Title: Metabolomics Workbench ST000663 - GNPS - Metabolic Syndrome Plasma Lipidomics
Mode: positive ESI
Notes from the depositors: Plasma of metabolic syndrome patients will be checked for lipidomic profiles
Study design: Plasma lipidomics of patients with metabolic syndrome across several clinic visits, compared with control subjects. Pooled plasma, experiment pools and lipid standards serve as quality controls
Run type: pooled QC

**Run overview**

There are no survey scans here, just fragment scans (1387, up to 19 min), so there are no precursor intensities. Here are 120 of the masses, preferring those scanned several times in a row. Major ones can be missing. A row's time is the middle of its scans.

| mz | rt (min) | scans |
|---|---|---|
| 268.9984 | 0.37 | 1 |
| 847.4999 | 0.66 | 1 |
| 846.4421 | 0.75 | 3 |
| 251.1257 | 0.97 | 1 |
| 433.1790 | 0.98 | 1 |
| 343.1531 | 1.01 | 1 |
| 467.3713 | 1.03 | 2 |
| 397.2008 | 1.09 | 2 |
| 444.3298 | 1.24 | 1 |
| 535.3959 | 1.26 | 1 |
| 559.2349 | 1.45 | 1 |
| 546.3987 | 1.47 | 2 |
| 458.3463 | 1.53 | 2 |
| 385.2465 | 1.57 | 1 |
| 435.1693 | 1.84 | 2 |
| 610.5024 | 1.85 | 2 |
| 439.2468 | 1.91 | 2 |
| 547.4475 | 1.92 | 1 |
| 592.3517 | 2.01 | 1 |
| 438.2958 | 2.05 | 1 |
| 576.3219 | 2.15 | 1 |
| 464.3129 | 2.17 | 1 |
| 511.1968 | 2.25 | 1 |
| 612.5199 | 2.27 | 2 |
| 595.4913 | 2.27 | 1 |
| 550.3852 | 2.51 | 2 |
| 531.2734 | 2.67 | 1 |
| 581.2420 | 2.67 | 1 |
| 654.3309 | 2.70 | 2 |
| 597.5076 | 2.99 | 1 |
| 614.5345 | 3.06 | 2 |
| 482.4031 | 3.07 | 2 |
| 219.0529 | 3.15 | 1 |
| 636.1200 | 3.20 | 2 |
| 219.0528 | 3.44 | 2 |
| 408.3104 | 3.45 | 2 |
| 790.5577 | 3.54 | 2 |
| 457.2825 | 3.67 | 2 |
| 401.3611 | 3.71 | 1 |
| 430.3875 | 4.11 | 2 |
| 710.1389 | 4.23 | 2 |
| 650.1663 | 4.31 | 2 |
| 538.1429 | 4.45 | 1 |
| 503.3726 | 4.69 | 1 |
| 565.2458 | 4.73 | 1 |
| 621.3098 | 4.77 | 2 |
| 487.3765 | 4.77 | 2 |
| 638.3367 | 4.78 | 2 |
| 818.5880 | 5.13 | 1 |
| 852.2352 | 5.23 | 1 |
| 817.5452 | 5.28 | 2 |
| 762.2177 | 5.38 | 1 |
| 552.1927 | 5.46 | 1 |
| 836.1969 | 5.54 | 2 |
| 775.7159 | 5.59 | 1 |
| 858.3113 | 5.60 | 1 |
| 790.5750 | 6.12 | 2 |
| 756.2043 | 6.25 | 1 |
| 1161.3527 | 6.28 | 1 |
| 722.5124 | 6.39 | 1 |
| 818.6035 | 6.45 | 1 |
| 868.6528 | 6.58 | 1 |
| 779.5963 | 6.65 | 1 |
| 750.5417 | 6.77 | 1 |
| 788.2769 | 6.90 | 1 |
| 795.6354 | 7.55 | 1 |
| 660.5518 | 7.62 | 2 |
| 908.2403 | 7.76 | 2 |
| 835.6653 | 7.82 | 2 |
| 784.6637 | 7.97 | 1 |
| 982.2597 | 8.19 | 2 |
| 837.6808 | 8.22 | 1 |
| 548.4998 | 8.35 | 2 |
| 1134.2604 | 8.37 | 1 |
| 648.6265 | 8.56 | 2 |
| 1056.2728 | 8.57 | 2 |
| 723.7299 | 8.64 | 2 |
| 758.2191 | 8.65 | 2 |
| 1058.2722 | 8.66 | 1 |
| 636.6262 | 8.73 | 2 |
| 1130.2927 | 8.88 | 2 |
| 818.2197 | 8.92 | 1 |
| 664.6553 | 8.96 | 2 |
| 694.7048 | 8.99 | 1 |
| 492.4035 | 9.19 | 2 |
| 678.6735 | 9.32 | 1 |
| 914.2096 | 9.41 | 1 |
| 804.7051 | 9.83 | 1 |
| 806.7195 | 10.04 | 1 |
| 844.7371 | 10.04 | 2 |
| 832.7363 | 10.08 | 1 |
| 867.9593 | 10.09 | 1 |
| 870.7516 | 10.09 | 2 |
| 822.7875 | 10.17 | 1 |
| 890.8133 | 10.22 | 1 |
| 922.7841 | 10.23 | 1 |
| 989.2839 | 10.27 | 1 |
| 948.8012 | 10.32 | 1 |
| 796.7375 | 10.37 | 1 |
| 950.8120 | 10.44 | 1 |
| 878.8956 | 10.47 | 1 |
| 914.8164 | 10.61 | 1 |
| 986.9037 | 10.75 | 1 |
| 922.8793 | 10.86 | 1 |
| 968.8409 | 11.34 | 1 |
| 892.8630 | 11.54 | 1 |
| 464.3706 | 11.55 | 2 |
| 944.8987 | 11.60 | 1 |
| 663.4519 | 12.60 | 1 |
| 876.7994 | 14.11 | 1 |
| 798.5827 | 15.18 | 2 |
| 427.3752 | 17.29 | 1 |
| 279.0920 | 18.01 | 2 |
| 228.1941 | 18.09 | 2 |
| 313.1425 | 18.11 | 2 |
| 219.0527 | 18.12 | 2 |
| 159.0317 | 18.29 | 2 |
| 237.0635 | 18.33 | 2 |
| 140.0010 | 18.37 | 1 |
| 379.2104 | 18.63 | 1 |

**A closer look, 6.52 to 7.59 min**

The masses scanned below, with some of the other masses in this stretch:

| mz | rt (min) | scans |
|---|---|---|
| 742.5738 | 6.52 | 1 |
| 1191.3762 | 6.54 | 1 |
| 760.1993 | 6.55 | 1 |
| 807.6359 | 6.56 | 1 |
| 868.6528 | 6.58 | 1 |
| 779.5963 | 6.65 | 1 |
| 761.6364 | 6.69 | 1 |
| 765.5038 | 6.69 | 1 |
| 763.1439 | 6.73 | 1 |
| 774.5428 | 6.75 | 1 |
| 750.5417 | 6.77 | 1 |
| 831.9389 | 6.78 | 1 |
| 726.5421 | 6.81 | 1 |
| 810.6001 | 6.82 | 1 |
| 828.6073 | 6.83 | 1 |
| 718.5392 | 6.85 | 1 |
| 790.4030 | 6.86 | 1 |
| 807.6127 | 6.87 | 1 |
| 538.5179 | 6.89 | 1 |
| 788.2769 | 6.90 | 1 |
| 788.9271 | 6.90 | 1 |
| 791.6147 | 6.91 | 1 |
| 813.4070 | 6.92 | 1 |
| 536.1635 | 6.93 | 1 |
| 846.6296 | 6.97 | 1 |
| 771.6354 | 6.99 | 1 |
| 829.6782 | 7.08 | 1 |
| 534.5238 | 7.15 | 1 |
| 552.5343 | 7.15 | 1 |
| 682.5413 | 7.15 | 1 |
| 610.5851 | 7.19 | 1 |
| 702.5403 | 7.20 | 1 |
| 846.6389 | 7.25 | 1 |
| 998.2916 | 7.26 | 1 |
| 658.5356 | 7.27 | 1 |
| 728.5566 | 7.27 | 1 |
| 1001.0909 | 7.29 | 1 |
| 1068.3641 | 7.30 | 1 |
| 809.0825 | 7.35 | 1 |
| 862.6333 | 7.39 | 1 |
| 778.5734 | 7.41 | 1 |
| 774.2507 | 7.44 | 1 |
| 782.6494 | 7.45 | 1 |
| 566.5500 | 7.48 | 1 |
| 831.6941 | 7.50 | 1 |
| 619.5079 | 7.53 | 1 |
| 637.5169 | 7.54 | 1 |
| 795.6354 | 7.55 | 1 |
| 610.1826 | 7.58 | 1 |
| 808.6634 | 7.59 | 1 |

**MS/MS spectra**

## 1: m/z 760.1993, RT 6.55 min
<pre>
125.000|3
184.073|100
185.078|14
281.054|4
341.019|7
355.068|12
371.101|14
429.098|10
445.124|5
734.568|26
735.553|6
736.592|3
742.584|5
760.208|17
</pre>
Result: Likely siloxane background ion. This scan alone may not settle the call. Confidence 0.93.

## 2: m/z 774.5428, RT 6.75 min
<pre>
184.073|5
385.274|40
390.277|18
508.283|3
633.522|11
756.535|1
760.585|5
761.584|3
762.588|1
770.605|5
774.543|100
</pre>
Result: The ion is C45H77NO7P+. Confidence 1.00. Class: Glycerophospholipids.
Peaks: 774.543: precursor; 508.283: C27H43NO6P+; 385.274: C25H37O3+; 184.073: C5H15NO4P+

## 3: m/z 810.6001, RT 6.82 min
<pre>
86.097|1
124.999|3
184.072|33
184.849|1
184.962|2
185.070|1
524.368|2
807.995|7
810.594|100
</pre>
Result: [M+H]+ of PC 38:4, C46H84NO8P (rule-based lipid annotation). Only the total of carbons and double bonds is known.
Peaks: 810.594: precursor; 524.368: C26H55NO7P+; 184.072: C5H15NO4P+; 124.999: C2H6O4P+

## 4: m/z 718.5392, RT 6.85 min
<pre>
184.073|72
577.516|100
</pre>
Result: The ion is C39H77NO8P+. Confidence 0.99. Class: Glycerophospholipids.
Peaks: 577.516: C37H69O4+ loss of C2H8NO4P; 184.073: C5H15NO4P+

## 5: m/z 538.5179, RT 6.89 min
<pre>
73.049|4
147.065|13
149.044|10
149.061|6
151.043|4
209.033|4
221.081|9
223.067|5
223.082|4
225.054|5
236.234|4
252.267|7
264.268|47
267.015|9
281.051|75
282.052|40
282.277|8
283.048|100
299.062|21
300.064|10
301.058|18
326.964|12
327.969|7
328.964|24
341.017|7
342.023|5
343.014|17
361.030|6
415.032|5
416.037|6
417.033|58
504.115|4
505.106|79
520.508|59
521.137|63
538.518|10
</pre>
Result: ceramide; Cer 18:1;O2/16:0; C34H67NO3; [M+H]+. Double-bond positions are not determined.
Peaks: 538.518: precursor; 520.508: C34H66NO2+ loss of H2O; 264.268: C18H34N+

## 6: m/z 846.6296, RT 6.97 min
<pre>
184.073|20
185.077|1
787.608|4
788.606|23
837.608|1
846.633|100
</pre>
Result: Likely formula C50H88NO7P ([M+H]+, ion C50H89NO7P+). Confidence 0.82.
Peaks: 846.633: precursor; 788.606: C48H85O6P+•; 184.073: C5H15NO4P+

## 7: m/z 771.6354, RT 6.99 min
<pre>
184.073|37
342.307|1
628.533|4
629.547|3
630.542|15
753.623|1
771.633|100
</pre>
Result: [M+H]+ of SM 39:2;O2, C44H87N2O6P (rule-based lipid annotation).
Peaks: 771.633: precursor; 184.073: C5H15NO4P+

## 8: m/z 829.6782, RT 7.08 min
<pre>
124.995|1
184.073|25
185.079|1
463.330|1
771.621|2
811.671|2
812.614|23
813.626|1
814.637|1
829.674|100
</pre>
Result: Best ion formula, uncertain: C47H94N2O7P+. Confidence 0.65.
Peaks: 829.674: precursor; 811.671: C47H92N2O6P+ loss of H2O; 771.621: C45H88O7P+ loss of C2H6N2; 463.330: C23H48N2O5P+; 184.073: C5H15NO4P+

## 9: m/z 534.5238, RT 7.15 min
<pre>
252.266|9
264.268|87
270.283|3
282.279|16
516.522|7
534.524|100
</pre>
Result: The ion is C35H68NO2+. Confidence 1.00. Class: Sphingolipids.
Peaks: 534.524: precursor; 282.279: C18H36NO+; 264.268: C18H34N+

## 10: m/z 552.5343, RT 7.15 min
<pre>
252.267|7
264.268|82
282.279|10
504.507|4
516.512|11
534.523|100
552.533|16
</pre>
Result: [M+H]+ of Cer 18:1;O2/17:0, C35H69NO3 (rule-based lipid annotation). Double-bond positions are not determined.
Peaks: 552.533: precursor; 534.523: C35H68NO2+ loss of H2O; 516.512: C35H66NO+ loss of 2 H2O; 282.279: C18H36NO+; 264.268: C18H34N+; 252.267: C17H34N+

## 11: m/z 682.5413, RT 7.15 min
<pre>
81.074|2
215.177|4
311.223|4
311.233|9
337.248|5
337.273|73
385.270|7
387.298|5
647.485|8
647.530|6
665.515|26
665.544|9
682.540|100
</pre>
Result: Likely formula C43H68O5 ([M+NH4]+, ion C43H72NO5+). Confidence 0.86. Class: Glycerolipids. This scan alone may not settle the call.
Peaks: 682.540: precursor; 665.515: C43H69O5+ loss of NH3; 337.273: C21H37O3+; 311.223: C18H31O4+

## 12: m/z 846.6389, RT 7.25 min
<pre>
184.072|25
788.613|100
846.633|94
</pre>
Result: Best ion formula, uncertain: C50H89NO7P+. This scan alone may not settle the call.

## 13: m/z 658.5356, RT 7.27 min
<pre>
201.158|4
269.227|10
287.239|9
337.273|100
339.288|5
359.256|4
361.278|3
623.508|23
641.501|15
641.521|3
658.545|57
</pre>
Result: Level 3: C41H68O5 | [M+NH4]+ | DG 18:2_20:4 or isomer.
Peaks: 658.545: precursor; 359.256: C23H35O3+; 339.288: C21H39O3+; 337.273: C21H37O3+; 269.227: C20H29+

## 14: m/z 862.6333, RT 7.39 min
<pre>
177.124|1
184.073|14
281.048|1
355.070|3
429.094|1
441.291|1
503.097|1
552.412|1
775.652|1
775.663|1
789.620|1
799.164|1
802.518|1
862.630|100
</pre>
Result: Fragments are those of a phosphatidylcholine. Mass fits PC 42:6, C50H88NO8P, as [M+H]+.
Peaks: 862.630: precursor; 184.073: C5H15NO4P+

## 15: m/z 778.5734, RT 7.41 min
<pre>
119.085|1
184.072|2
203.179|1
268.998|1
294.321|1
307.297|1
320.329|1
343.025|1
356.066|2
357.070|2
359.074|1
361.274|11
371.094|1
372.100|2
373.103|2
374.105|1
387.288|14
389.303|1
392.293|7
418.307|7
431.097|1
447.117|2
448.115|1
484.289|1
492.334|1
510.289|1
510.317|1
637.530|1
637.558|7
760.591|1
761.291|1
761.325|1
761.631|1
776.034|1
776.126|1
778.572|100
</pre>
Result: The ion is C45H81NO7P+. Confidence 1.00.
Peaks: 778.572: precursor; 637.558: C43H73O3+ loss of C2H8NO4P; 637.530: C39H74O4P+ loss of C6H7NO3; 418.307: C22H45NO4P+; 389.303: C25H41O3+; 387.288: C25H39O3+; 361.274: C23H37O3+; 320.329: C22H42N+; 307.297: C21H39O+; 203.179: C15H23+; 184.072: C5H15NO4P+; 119.085: C9H11+

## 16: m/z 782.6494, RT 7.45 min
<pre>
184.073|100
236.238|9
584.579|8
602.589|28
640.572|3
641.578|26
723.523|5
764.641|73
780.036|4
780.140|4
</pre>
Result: Mass differences fit H2O to 764.641, C6H12O6 to 602.589.

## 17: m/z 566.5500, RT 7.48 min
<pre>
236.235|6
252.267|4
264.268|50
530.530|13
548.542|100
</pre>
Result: Cer 18:1;O2/18:0, C36H71NO3, [M+H]+ (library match). Compound class: ceramide.
Peaks: 548.542: C36H70NO2+ loss of H2O; 530.530: C36H68NO+ loss of 2 H2O; 264.268: C18H34N+

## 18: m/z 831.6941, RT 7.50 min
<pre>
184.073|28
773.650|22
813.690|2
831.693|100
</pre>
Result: Likely formula C47H95N2O7P ([M+H]+, ion C47H96N2O7P+). This scan alone may not settle the call. Confidence 0.73.
Peaks: 831.693: precursor; 773.650: C44H90N2O6P+ loss of C3H6O; 184.073: C5H15NO4P+

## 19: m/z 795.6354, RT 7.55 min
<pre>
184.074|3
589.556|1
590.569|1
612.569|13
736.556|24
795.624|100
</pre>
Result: Likely formula C44H89N2O6P ([M+Na]+, ion C44H89N2NaO6P+). Confidence 0.95. Class: Sphingolipids.
Peaks: 736.556: C41H80NNaO6P+ loss of C3H9N; 590.569: C42H72N+

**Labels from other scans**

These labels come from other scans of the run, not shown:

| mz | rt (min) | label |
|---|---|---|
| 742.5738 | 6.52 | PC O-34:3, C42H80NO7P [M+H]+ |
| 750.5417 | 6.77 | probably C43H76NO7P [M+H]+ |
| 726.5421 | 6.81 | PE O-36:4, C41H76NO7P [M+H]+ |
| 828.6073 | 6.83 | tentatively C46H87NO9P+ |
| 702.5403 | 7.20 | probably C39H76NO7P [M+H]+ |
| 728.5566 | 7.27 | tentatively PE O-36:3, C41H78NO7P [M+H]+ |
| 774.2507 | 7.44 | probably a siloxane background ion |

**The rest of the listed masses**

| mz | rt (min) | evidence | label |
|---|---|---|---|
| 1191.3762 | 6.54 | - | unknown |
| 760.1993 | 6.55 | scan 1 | probably a siloxane background ion |
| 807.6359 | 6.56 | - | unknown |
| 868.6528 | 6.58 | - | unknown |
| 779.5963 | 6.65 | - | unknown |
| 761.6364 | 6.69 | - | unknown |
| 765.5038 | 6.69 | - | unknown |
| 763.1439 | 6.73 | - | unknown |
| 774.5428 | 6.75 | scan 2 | C45H77NO7P+ |
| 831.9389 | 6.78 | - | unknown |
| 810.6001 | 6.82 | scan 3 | PC 38:4, C46H84NO8P [M+H]+ |
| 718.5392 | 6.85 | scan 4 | C39H77NO8P+ |
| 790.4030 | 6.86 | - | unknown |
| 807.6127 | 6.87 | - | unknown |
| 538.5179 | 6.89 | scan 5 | Cer 18:1;O2/16:0, C34H67NO3 [M+H]+ |
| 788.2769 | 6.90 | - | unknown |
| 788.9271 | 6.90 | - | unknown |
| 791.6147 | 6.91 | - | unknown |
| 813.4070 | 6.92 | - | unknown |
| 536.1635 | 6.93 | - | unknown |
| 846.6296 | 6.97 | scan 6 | probably C50H88NO7P [M+H]+ |
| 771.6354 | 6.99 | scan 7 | SM 39:2;O2, C44H87N2O6P [M+H]+ |
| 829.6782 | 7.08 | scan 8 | tentatively C47H94N2O7P+ |
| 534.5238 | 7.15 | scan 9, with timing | probably [M+H-H2O]+ of the molecule that gives 552.5343 (Cer 18:1;O2/17:0) |
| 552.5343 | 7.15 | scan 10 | Cer 18:1;O2/17:0, C35H69NO3 [M+H]+ |
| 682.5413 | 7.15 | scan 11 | probably C43H68O5 [M+NH4]+ |
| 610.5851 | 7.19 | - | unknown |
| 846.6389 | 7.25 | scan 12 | tentatively C50H89NO7P+ |
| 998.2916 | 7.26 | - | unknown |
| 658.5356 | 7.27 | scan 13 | tentatively DG 18:2_20:4 or an isomer, C41H68O5 [M+NH4]+ |
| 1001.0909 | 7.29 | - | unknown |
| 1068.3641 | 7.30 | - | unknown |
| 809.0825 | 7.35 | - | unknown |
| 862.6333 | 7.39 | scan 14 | PC 42:6, C50H88NO8P [M+H]+ |
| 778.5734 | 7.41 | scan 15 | C45H81NO7P+ |
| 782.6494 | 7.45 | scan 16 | unknown |
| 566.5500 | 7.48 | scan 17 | putatively Cer 18:1;O2/18:0, C36H71NO3 [M+H]+ |
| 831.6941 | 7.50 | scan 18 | probably C47H95N2O7P [M+H]+ |
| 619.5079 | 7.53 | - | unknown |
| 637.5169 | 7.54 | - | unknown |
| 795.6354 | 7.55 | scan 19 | probably C44H89N2O6P [M+Na]+ |
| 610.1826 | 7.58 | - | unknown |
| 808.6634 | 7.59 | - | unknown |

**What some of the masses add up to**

- At 7.15 min, 2 masses probably come from one molecule, Cer 18:1;O2/17:0 (C35H69NO3): 552.5343 [M+H]+ and 534.5238 [M+H-H2O]+.